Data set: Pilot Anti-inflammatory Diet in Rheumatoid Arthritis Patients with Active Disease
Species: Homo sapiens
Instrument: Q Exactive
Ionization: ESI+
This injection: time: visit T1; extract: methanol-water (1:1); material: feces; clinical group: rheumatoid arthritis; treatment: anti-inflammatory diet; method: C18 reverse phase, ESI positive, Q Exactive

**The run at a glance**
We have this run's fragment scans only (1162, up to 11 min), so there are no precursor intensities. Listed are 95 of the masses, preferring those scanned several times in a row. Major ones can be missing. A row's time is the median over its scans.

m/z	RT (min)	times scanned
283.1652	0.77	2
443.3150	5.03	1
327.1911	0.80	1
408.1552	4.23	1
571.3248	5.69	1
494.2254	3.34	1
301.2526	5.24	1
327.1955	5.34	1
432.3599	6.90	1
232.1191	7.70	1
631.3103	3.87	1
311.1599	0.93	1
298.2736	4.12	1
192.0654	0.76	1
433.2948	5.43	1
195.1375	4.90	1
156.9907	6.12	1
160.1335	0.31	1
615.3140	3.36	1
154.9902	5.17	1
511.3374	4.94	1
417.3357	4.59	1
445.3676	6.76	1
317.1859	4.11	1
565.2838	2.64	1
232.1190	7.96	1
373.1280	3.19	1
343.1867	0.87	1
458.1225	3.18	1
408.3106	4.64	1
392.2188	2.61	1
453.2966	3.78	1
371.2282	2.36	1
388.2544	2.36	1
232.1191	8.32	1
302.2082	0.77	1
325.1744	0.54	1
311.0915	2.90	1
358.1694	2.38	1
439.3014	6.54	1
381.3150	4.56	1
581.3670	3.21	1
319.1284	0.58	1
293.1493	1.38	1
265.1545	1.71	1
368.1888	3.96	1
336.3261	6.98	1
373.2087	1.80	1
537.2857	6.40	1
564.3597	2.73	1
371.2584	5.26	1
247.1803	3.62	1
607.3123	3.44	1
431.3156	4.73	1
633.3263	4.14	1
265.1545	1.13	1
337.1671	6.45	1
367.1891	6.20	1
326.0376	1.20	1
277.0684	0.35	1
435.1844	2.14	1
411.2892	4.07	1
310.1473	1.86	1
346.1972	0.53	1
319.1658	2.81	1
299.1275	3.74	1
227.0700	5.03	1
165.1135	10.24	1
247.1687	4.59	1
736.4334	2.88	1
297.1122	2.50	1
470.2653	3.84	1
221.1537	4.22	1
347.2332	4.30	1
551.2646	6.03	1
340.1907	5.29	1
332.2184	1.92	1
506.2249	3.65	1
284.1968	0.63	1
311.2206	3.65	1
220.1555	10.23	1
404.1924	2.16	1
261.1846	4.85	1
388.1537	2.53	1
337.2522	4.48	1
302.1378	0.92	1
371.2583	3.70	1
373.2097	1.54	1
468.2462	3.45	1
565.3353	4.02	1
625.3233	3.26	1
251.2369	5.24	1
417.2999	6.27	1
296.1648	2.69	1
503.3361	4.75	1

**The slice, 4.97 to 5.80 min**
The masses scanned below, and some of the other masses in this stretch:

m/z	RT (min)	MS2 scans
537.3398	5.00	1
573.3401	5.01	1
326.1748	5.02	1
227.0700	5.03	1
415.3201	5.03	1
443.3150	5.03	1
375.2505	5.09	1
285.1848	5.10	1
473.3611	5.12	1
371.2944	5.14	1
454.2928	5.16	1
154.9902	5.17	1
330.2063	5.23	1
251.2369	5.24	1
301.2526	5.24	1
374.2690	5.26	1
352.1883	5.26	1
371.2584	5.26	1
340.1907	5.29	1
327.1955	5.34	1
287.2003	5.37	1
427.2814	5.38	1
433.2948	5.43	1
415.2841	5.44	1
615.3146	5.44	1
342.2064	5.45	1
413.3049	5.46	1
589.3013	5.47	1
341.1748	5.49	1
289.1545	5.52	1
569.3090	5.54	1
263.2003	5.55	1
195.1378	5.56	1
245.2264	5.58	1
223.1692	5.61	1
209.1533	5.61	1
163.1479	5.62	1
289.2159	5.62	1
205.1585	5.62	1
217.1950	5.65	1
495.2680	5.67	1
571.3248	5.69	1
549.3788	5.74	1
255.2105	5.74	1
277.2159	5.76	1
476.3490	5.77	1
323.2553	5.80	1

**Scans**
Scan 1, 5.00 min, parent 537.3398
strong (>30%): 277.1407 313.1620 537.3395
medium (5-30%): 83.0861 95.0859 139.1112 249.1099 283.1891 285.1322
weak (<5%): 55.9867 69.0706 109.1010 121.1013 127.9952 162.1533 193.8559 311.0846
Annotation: Candidate ion formulas, none certain: C28H50NaO8+, score 0.53. Top candidate: [M+Na]+ of C28H50O8. Small ions: 95.0859 C7H11+, 83.0861 C6H11+.

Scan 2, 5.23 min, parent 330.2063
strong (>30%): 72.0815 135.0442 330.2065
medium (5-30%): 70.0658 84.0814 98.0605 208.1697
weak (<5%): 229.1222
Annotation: Tentatively Piperamide-C9:1, O=C(CCCCCCC=Cc1ccc2c(c1)OCO2)N1CCCC1 (C20H27NO3, [M+H]+). Class: Benzodioxoles.
Chance of each structure for C20H27NO3 [M+H]+:
0.67 Piperamide-C9:1, O=C(CCCCCCC=Cc1ccc2c(c1)OCO2)N1CCCC1
0.33 something else

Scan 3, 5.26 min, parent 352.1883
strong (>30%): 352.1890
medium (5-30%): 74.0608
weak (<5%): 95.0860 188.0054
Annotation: Comes out with scan 2, and together they fit one molecule, C20H27NO3, as [M+H]+ there and [M+Na]+ here. Tentatively Piperamide-C9:1, O=C(CCCCCCC=Cc1ccc2c(c1)OCO2)N1CCCC1 (C20H27NO3, [M+Na]+). Class: Benzodioxoles. Another ion of the same compound would help confirm this.

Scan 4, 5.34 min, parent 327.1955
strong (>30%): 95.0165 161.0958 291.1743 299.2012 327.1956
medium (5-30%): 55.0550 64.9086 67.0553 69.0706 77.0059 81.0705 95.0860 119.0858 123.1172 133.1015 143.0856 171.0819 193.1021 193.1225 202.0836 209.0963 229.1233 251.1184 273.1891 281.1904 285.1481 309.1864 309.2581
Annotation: Fragment formulas: 291.1743 C21H23O+, 161.0958 C11H13O+. Ion formula C21H27O3+; adduct and structure open.
Chance of each structure:
0.16 11-Nor-9-carboxy-.DELTA.9-THC, CCCCCc1cc(O)c2c(c1)OC(C)(C)C1CCC(C(=O)O)=CC21 as [M+H-H2O]+
0.05 C#CC1(O)CCC2C3CC(=O)C4=CC(=O)CCC4C3CCC21CC as [M+H]+
0.79 something else

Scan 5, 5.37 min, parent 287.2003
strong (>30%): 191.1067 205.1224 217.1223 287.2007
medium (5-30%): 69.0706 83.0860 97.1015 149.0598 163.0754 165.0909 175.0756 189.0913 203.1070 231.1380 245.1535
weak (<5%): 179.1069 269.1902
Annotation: Ion formula C19H27O2+; adduct and structure open. Class: Prenol lipids.

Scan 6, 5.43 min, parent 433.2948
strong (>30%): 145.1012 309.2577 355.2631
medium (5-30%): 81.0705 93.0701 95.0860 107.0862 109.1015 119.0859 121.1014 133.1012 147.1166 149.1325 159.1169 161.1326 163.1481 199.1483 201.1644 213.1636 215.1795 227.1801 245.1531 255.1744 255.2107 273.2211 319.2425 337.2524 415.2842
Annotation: Assigned ions: 355.2631 C24H35O2+, 309.2577 C23H33+, 145.1012 C11H13+. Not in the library, but it fragments like 12-Ketolithocholic acid (CC(CCC(=O)O)C1CCC2C3CCC4CC(O)CCC4(C)C3CC(=O)C12C) offset by +42.0106 = +C2H2O. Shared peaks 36, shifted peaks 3. Formula C26H40O5, [M+H]+.

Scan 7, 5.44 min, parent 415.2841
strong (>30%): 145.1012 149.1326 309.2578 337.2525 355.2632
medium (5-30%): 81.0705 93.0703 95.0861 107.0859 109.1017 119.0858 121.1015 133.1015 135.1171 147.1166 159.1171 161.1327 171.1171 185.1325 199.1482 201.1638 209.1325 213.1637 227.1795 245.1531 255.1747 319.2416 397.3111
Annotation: Elutes with scan 6, and together they fit one molecule, C26H40O5, as [M+H]+ there and [M+H-H2O]+ here. That would make the ion C26H39O4+.

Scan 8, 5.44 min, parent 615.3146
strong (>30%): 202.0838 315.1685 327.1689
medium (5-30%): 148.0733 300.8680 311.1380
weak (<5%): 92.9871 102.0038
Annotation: Ion C33H44N4NaO6+, likely [M+Na]+ of C33H44N4O6; structure open. Class: Tetrapyrroles and derivatives.
Chance of each structure for C33H44N4O6 [M+Na]+:
0.14 C=CC1=C(C)C(Cc2[nH]c(CC3=C(CCC(=O)O)C(C)C(=CC4NC(=O)C(C)C4CC)N3)c(CCC(=O)O)c2C)NC1=O
0.86 something else

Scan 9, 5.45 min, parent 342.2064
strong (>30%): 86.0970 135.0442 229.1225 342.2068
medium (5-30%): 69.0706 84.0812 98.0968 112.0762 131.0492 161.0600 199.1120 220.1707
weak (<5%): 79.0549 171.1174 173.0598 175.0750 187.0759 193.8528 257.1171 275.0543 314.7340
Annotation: Assigned ions: 135.0442 C8H7O2+, 86.0970 C5H12N+. [M+H]+, C21H27NO3, O=C(C=CCCCCC=Cc1ccc2c(c1)OCO2)N1CCCCC1, Pipernonaline [level 2]. Class: Organoheterocyclic compounds > Benzodioxoles.

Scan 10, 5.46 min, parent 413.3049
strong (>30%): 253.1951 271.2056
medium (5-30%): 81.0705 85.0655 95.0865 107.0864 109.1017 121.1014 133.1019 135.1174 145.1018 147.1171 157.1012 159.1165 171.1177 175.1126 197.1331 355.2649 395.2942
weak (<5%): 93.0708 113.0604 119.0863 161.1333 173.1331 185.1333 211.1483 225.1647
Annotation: Ion formula C27H41O3+; adduct and structure open. Class: Steroids and steroid derivatives.

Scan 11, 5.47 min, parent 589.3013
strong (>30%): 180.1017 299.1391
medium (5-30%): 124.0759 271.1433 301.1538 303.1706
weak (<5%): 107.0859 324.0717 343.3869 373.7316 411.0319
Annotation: Assigned product ions: 299.1391 C17H19N2O3+, 180.1017 C10H14NO2+. Ion C33H41N4O6+, likely [M+H]+ of C33H40N4O6; structure open. Class: Tetrapyrroles and derivatives.

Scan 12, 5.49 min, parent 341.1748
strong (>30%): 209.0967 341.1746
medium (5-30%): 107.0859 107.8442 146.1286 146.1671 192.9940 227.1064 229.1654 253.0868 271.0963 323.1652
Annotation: Fragment formulas: 271.0963 C16H15O4+, 253.0868 C16H13O3+, 209.0967 C15H13O+. Best ion formula, uncertain: C21H25O4+.

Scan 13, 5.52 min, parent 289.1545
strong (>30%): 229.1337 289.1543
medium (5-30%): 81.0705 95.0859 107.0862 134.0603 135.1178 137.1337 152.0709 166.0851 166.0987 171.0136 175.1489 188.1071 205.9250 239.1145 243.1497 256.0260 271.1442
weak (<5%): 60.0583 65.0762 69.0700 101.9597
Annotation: Ion C16H21N2O3+, likely [M+H]+ of C16H20N2O3; structure open.

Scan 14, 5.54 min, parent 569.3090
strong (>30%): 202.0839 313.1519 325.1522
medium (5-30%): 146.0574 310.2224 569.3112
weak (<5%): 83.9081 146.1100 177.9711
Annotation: Peaks explained: 313.1519 C16H22N2NaO3+, 202.0839 C10H13NNaO2+. Best ion formula, uncertain: C32H42N4NaO4+.

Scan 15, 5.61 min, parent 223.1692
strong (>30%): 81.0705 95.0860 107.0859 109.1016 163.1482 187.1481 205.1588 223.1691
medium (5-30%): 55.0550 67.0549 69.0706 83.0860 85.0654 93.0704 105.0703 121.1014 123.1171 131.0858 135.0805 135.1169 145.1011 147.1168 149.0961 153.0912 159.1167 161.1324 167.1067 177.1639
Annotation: Fragment formulas: 109.1016 C8H13+, 95.0860 C7H11+. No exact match. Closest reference: 5-hydroxyculmorin, CC1(C)C(O)CCC2(C)C3C(O)CC2(C)C(O)C31 ([M+H-H2O]+ 237.1849), shifted by -14.0157 (-CH2). 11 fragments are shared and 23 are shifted. Ion formula C14H23O2+. The scaffold is a hypothesis.

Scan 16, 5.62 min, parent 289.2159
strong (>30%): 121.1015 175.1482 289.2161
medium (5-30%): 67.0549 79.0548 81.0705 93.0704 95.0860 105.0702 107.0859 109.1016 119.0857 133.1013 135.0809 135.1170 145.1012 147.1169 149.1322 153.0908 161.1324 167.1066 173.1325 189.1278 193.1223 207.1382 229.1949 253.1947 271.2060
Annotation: Ion formula C19H29O2+; adduct and structure open.

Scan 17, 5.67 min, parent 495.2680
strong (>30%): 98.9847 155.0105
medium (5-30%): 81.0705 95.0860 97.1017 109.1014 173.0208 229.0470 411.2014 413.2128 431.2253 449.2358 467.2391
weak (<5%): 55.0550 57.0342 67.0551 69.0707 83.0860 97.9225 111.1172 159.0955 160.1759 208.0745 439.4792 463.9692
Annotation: Small ions: 109.1014 C8H13+, 97.1017 C7H13+, 95.0860 C7H11+, 81.0705 C6H9+.

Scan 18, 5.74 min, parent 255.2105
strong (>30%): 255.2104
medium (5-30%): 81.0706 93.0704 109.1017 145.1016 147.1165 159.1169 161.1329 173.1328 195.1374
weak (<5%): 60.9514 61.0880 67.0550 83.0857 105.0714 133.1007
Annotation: Ion formula C19H27+; adduct and structure open. Class: Steroids and steroid derivatives. May be an in-source fragment.

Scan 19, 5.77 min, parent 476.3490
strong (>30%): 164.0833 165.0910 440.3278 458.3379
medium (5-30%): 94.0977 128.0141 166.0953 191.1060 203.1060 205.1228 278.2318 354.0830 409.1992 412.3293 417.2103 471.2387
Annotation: Candidate ion formulas, none certain: C27H46N3O4+, score 0.67. Top candidate: [M+H]+ of C27H45N3O4. Under C27H46N3O4+: assigned product ions: 458.3379 C27H44N3O3+, 440.3278 C27H42N3O2+, 205.1228 C13H17O2+, 165.0910 C10H13O2+. Neutral losses: 2 H2O to 440.3278.

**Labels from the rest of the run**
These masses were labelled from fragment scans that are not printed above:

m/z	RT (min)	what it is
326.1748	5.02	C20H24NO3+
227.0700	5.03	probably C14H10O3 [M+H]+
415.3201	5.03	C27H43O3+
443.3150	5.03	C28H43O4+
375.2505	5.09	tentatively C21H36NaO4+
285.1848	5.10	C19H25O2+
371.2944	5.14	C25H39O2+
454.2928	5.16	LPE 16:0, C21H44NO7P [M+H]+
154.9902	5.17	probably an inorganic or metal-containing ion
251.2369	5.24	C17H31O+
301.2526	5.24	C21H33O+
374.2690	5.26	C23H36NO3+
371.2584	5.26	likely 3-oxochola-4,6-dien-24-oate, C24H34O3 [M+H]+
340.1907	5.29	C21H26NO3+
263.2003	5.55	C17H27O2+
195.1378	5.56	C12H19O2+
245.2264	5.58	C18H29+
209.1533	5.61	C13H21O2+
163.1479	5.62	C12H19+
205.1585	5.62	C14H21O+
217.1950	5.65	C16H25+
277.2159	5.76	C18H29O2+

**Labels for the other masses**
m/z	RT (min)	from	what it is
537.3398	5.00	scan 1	unknown
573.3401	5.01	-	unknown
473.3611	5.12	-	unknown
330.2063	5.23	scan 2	tentatively Piperamide-C9:1, C20H27NO3 [M+H]+
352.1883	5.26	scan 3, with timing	probably [M+Na]+ of the molecule that gives 330.2063 (tentatively Piperamide-C9:1)
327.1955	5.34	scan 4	C21H27O3+
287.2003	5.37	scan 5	C19H27O2+
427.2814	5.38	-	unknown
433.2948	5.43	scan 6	probably C26H40O5 [M+H]+
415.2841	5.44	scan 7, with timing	probably [M+H-H2O]+ of the molecule that gives 433.2948 (C26H40O5)
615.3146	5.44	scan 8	probably C33H44N4O6 [M+Na]+
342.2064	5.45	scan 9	putatively Pipernonaline, C21H27NO3 [M+H]+
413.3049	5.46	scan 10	C27H41O3+
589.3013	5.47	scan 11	probably C33H40N4O6 [M+H]+
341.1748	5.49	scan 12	tentatively C21H25O4+
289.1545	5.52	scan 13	probably C16H20N2O3 [M+H]+
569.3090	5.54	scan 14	tentatively C32H42N4NaO4+
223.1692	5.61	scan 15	C14H23O2+
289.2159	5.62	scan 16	C19H29O2+
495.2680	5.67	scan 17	unknown
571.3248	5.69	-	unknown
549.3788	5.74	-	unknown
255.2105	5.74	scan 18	C19H27+
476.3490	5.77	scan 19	unknown
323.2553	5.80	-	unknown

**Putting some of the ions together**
- At 5.23 min, 2 masses probably come from one molecule, tentatively Piperamide-C9:1 (C20H27NO3): 330.2063 [M+H]+ and 352.1883 [M+Na]+.
- At 5.43 min, 2 masses probably come from one molecule, C26H40O5: 433.2948 [M+H]+ and 415.2841 [M+H-H2O]+.